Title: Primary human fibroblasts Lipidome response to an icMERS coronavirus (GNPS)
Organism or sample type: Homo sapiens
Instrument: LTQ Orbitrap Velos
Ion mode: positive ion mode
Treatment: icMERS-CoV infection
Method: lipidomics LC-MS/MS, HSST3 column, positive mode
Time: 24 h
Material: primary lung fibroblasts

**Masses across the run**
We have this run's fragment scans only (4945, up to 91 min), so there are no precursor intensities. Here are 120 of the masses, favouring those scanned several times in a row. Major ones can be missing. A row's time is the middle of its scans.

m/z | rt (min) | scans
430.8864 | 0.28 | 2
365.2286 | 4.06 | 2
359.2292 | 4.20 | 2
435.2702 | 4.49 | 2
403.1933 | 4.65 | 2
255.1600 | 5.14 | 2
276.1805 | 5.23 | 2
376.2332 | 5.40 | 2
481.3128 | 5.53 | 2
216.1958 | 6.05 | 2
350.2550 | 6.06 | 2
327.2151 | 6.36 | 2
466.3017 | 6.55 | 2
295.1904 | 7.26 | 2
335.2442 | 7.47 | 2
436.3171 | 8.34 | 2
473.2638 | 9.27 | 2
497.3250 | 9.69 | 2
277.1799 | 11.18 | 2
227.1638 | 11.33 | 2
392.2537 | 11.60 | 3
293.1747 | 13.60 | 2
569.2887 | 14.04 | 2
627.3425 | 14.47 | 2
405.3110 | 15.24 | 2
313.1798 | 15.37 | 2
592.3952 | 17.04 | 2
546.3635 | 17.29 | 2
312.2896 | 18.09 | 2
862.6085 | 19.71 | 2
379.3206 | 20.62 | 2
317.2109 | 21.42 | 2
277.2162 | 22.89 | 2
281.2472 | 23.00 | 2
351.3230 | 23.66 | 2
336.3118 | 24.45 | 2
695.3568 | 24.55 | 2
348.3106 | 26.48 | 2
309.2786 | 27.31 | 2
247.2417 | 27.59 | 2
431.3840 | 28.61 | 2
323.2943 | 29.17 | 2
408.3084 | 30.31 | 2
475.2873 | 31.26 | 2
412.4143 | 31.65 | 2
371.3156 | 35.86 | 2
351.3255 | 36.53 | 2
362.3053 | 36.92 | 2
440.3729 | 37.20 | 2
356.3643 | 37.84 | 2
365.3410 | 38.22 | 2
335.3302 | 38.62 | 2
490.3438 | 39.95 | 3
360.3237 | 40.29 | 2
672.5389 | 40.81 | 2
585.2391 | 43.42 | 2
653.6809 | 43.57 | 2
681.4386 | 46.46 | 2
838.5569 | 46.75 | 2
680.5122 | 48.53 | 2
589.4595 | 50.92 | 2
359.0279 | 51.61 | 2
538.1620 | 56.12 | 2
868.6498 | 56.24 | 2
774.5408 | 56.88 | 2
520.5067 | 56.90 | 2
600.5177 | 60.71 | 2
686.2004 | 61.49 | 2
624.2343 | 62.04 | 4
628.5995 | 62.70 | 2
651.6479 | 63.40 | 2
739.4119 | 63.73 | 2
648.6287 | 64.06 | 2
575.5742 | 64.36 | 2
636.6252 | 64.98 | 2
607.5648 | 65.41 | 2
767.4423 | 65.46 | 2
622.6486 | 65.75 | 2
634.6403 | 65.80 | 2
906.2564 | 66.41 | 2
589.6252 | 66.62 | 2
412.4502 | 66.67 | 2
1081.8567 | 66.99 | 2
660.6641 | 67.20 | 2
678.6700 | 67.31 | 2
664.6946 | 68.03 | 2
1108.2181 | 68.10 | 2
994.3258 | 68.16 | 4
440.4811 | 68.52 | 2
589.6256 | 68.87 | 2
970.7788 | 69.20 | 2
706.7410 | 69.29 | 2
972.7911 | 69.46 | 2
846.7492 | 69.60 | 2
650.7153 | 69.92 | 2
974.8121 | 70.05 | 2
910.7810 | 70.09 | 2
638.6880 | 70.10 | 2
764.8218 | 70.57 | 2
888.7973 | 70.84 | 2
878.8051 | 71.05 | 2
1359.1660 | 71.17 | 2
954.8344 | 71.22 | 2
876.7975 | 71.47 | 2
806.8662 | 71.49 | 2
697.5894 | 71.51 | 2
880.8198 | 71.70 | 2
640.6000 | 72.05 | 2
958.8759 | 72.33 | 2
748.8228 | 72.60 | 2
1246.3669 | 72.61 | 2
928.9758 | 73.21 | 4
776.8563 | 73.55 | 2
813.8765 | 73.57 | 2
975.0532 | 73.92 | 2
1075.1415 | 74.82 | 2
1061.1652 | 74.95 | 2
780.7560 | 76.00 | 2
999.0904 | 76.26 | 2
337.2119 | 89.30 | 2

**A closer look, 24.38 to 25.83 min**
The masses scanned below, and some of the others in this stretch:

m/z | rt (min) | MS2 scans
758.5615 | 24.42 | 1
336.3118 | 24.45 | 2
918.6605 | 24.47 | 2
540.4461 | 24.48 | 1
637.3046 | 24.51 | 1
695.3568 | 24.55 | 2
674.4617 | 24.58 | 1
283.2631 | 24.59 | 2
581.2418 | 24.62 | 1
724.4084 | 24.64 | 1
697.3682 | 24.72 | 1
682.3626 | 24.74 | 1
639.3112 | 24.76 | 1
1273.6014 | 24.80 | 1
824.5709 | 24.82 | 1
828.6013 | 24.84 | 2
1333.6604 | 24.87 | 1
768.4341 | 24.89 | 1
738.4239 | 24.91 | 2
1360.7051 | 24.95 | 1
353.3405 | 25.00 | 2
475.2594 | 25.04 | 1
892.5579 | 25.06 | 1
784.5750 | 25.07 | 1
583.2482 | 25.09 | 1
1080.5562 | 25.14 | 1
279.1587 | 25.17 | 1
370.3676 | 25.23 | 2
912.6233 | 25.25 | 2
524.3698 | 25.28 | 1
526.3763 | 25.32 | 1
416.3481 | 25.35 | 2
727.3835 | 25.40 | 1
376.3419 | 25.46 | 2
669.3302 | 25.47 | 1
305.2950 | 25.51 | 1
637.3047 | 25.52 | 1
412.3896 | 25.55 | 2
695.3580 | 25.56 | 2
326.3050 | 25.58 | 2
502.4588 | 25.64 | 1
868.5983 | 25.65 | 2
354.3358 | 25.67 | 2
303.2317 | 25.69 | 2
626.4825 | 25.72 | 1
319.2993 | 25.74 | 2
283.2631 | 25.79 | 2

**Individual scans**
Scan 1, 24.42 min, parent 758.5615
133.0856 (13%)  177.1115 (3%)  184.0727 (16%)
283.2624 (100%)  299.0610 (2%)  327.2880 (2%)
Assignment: Ion C38H80NO13+, likely [M+NH4]+ of C38H76O13; structure open.
Chance of each structure for C38H76O13 [M+NH4]+: CCCCCCCCCCCCCCCC(=O)OCCOCCOCCOCCOCCOCCOCCOCCOCCOCCOCCO: 0.61; other: 0.39

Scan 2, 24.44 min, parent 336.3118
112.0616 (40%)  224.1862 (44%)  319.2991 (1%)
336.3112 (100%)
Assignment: Tentatively CC(C)(C)CC(C)(C)Nc1ncnc(NC(C)(C)CC(C)(C)C)n1 (C19H37N5, [M+H]+). Class: Triazines.
Chance of each structure for C19H37N5 [M+H]+: CC(C)(C)CC(C)(C)Nc1ncnc(NC(C)(C)CC(C)(C)C)n1: 0.53; 2-N,4-N-bis(2-ethylhexyl)-1,3,5-triazine-2,4-diamine, CCCCC(CC)CNc1ncnc(NCC(CC)CCCC)n1: 0.06; CCC(C)(C)C(C)(C)Nc1ncnc(NC(C)(C)C(C)(C)CC)n1: 0.04; other: 0.37

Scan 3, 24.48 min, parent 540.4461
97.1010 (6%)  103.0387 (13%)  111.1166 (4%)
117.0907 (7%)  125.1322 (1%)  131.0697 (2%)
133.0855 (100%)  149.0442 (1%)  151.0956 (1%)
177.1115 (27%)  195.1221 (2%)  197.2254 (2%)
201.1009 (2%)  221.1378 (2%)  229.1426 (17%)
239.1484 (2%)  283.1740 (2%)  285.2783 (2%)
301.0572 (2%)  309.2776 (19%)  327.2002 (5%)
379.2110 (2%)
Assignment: Ion C28H62NO8+, likely [M+NH4]+ of C28H58O8; structure open. Class: Organooxygen compounds. This scan alone may not settle the call.
Chance of each structure for C28H58O8 [M+NH4]+: CCCCCCCCCCCCCCOCCOCCOCCOCCOCCOCCOCCO: 0.48; other: 0.52

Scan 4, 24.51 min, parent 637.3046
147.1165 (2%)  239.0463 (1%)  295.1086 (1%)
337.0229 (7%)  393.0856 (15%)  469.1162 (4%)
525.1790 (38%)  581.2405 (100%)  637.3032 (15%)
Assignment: Tentative composition C33H51O8P2+. Another ion of the same compound would help confirm this.

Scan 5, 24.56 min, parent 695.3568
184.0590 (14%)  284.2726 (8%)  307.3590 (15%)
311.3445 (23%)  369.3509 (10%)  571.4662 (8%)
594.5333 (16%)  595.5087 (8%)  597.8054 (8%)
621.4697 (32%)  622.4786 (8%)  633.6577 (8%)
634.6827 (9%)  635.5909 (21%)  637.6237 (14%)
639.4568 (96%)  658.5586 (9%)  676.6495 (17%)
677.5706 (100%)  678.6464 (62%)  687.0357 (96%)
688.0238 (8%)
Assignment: Tentative composition C35H57N2O8P2+. Another ion of the same compound would help confirm this. Some main peaks are unassigned, so the spectrum may be mixed.

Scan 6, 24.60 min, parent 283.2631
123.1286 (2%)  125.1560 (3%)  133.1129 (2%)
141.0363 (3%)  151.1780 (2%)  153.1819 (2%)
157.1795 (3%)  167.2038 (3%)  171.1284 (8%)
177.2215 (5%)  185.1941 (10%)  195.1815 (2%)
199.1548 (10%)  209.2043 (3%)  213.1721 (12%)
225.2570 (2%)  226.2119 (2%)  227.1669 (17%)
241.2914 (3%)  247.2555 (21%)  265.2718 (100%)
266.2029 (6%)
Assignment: The ion is C18H35O2+. This scan alone may not settle the call. Some main peaks are unassigned, so the spectrum may be mixed.

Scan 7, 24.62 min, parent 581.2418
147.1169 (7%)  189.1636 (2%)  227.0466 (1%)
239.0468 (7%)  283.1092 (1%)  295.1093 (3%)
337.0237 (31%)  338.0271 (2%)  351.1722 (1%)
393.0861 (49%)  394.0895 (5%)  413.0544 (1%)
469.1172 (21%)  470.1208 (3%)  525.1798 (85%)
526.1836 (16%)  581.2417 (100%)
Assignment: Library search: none. No formula scored well. Precursor loses C4H8 to 525.1798. Low-mass fragments fit 147.1169 C11H15+.

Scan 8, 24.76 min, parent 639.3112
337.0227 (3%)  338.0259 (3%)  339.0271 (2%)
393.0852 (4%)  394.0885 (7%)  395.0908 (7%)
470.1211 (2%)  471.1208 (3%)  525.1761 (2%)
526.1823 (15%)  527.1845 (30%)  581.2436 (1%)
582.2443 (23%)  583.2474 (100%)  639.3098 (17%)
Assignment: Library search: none. Formula candidates: C34H48NaO10+, score 0.22. Precursor loses C4H8 to 583.2474.

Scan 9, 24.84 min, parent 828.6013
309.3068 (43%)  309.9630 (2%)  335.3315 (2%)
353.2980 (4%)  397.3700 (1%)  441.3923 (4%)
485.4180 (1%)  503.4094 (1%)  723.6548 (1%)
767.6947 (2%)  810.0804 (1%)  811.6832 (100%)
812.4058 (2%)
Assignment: The ion is C42H86NO14+. This scan alone may not settle the call. Some main peaks are unassigned, so the spectrum may be mixed.

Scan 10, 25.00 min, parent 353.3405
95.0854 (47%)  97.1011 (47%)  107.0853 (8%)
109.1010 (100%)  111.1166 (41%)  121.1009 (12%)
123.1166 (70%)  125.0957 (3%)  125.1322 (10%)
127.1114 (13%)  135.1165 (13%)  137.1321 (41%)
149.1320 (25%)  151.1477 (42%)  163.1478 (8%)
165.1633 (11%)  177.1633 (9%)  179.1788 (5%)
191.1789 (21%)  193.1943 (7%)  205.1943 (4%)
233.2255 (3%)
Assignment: Assigned product ions: 123.1166 C9H15+, 109.1010 C8H13+, 97.1011 C7H13+, 95.0854 C7H11+. Ion C23H45O2+, likely [M+H]+ of C23H44O2; structure open.

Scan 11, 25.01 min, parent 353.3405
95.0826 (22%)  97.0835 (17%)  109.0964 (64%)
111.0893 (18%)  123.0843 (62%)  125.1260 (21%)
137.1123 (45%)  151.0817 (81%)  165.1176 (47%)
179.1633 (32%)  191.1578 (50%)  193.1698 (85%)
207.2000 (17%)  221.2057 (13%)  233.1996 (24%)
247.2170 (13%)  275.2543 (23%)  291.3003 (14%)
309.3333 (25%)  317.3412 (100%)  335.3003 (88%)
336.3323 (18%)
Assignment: The ion is C23H45O2+. This scan alone may not settle the call. Some main peaks are unassigned, so the spectrum may be mixed.

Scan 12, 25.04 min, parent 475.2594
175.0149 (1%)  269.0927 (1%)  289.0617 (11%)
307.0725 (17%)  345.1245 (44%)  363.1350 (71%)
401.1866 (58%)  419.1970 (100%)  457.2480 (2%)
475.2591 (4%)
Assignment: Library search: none. Formula candidates: C34H35O2+, score 0.58; C29H35N2O4+, score 0.20. Precursor loses C4H8 to 419.1970.

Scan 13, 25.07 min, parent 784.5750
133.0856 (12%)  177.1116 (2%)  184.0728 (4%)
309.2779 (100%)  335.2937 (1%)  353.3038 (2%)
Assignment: Assigned product ions: 309.2779 C20H37O2+, 133.0856 C6H13O3+. Ion C40H82NO13+, likely [M+NH4]+ of C40H78O13; structure open.
Chance of each structure for C40H78O13 [M+NH4]+: CCCCCCCCC=CCCCCCCCC(=O)OCCOCCOCCOCCOCCOCCOCCOCCOCCOCCOCCO (in silico): 0.18; other: 0.82

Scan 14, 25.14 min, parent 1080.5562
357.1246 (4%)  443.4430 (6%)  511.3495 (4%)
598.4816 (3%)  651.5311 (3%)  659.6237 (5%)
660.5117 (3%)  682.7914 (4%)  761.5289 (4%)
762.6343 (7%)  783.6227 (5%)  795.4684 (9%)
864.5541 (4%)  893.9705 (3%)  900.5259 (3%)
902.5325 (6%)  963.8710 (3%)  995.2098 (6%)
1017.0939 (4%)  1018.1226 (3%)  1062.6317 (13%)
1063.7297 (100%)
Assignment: Fragment formulas: 902.5325 C42H80NO19+, 795.4684 C39H71O16+. Tentative composition C51H86NO23+. Some main peaks are unassigned, so the spectrum may be mixed.

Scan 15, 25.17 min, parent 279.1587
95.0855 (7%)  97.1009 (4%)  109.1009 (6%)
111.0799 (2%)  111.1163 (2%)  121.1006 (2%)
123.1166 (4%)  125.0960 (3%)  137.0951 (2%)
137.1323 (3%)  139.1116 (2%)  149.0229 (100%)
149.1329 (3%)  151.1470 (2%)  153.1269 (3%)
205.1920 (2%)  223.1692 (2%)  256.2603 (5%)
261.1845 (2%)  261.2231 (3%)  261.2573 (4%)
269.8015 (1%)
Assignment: Peaks explained: 149.0229 C8H5O3+, 123.1166 C9H15+, 109.1009 C8H13+, 95.0855 C7H11+. Ion C16H23O4+, likely [M+H]+ of C16H22O4; structure open. Class: Benzene and substituted derivatives.

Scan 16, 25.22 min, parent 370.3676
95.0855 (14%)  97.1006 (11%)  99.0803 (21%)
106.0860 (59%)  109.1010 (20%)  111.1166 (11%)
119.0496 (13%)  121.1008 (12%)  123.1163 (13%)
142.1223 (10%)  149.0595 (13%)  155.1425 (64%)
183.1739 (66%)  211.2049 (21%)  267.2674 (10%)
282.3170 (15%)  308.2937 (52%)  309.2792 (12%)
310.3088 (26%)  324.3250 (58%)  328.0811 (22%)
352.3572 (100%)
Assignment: Fragment formulas: 352.3572 C23H46NO+, 183.1739 C12H23O+. The ion is C23H48NO2+.
Chance of each structure for C23H47NO2 [M+H]+: CCCCCCCCCCCCCCCCCNCCCCCC(=O)O: 0.05; 2-[2-hydroxyethyl(nonadec-1-enyl)amino]ethanol, CCCCCCCCCCCCCCCCCC=CN(CCO)CCO: 0.05; other: 0.90

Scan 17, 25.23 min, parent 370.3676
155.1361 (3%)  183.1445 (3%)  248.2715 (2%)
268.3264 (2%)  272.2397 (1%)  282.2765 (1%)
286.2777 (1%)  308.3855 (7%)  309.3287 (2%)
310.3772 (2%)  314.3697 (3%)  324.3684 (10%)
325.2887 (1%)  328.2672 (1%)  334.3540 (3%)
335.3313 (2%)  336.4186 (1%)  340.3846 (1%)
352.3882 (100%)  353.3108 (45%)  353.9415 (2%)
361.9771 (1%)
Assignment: The ion is C23H48NO2+. This scan alone may not settle the call. Some main peaks are unassigned, so the spectrum may be mixed.

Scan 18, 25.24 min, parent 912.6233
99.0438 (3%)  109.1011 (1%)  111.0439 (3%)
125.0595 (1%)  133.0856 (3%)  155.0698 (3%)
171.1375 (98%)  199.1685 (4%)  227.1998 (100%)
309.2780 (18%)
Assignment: Fragments: 309.2780 C20H37O2+, 227.1998 C14H27O2+, 199.1685 C12H23O2+, 171.1375 C10H19O2+. Tentative composition C46H90NO16+.

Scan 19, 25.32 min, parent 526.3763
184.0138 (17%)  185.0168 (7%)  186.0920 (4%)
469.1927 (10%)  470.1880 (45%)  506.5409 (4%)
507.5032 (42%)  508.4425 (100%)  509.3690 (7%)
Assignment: The ion is C26H55NO7P+. The selected precursor is its M+2 isotope peak.

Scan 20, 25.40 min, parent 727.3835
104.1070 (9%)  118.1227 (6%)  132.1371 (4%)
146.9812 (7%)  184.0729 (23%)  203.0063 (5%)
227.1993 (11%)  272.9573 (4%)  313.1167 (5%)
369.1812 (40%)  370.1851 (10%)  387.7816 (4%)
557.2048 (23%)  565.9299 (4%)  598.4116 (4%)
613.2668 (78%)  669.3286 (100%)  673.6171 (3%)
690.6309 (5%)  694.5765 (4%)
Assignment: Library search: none. No formula scored well. Low-mass fragments fit 118.1227 C6H16NO+, 104.1070 C5H14NO+.

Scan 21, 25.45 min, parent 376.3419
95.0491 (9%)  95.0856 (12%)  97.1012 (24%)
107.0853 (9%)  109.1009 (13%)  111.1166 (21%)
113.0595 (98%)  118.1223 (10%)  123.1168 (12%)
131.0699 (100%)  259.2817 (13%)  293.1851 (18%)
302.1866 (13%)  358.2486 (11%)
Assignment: Fragments: 131.0699 C6H11O3+, 113.0595 C6H9O2+. Tentative composition C21H46NO4+.
Chance of each structure for C21H42O4 [M+NH4]+: 2-methyl-6-[(2R)-pentadecan-2-yl]oxyoxane-3,5-diol, CCCCCCCCCCCCCC(C)OC1OC(C)C(O)CC1O: 0.32; other: 0.68

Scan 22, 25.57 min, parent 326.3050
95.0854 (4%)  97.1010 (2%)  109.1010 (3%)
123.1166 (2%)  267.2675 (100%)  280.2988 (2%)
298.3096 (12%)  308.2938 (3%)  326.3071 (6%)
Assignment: Assigned ions: 298.3096 C19H40NO+, 267.2675 C18H35O+. Ion C20H40NO2+, likely [M+H]+ of C20H39NO2; structure open.
Chance of each structure for C20H39NO2 [M+H]+: N-(2-oxoethyl)octadecanamide, CCCCCCCCCCCCCCCCCC(=O)NCC=O: 0.13; other: 0.87

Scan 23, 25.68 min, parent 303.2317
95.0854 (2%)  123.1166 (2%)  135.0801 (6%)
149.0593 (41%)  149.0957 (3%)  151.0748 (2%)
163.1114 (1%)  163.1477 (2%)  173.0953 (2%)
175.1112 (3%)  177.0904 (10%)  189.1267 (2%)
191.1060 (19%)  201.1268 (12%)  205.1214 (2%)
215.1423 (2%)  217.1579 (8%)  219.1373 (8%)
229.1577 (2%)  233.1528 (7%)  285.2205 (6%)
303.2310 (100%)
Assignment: Fragment formulas: 201.1268 C14H17O+, 191.1060 C12H15O2+, 149.0593 C9H9O2+. The ion is C20H31O2+.

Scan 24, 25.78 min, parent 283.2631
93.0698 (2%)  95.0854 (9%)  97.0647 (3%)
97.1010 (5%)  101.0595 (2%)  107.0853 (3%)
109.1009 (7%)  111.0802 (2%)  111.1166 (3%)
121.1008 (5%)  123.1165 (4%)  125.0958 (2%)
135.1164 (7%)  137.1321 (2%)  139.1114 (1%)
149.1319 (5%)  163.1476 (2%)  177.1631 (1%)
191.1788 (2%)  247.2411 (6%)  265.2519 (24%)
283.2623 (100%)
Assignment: The precursor loses H2O (water) to 265.2519. C18H34O2, [M+H]+: FA 18:1 or an isomer (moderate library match). Compound class: fatty acid.

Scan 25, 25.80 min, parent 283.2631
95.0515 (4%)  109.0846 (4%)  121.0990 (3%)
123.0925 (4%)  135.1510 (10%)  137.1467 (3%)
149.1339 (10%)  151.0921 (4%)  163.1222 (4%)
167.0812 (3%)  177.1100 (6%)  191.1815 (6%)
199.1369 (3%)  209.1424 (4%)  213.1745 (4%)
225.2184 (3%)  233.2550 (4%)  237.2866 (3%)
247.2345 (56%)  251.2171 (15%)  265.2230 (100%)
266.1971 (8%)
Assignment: The ion is C18H35O2+. This scan alone may not settle the call. Some main peaks are unassigned, so the spectrum may be mixed.

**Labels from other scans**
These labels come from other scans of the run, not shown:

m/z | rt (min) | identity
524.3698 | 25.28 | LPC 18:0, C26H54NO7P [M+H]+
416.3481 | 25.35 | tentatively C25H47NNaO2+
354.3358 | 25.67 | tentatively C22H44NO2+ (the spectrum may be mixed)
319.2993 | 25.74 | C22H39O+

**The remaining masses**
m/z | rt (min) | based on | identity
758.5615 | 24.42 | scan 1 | probably C38H76O13 [M+NH4]+
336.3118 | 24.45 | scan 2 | tentatively CC(C)(C)CC(C)(C)Nc1ncnc(NC(C)(C)CC(C)(C)C)n1, C19H37N5 [M+H]+, usually a lab contaminant
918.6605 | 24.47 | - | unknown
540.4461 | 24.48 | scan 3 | probably C28H58O8 [M+NH4]+
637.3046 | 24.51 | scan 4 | tentatively C33H51O8P2+
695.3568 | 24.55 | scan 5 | tentatively C35H57N2O8P2+ (the spectrum may be mixed)
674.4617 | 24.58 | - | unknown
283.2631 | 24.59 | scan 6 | probably C18H35O2+ (the spectrum may be mixed)
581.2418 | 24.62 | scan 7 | unknown
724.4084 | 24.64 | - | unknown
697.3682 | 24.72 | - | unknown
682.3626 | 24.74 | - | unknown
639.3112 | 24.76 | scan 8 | unknown
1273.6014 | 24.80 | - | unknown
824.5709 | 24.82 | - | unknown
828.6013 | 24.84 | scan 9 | probably C42H86NO14+ (the spectrum may be mixed)
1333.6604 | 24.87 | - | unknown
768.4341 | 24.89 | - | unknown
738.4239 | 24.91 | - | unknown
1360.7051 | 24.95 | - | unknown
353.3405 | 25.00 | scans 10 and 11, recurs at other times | probably C23H44O2 [M+H]+ (perhaps background, or a peak's tail)
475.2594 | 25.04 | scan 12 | unknown
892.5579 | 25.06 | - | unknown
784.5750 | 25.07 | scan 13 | probably C40H78O13 [M+NH4]+
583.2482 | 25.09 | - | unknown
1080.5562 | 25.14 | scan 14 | tentatively C51H86NO23+ (the spectrum may be mixed)
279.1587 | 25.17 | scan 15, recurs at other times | probably C16H22O4 [M+H]+ (perhaps background, or a peak's tail)
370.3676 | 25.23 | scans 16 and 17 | C23H48NO2+
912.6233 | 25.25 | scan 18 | tentatively C46H90NO16+
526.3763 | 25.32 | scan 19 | perhaps an isotope peak of C26H55NO7P+
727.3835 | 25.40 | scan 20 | unknown
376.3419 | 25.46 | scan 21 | tentatively C21H46NO4+
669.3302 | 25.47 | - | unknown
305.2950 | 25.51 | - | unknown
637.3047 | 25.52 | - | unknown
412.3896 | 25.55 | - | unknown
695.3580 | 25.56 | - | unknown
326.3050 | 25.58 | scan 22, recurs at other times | probably C20H39NO2 [M+H]+ (perhaps background, or a peak's tail)
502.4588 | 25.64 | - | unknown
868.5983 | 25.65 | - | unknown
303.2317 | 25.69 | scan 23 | C20H31O2+
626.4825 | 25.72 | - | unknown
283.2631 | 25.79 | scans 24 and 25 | tentatively FA 18:1 or an isomer, C18H34O2 [M+H]+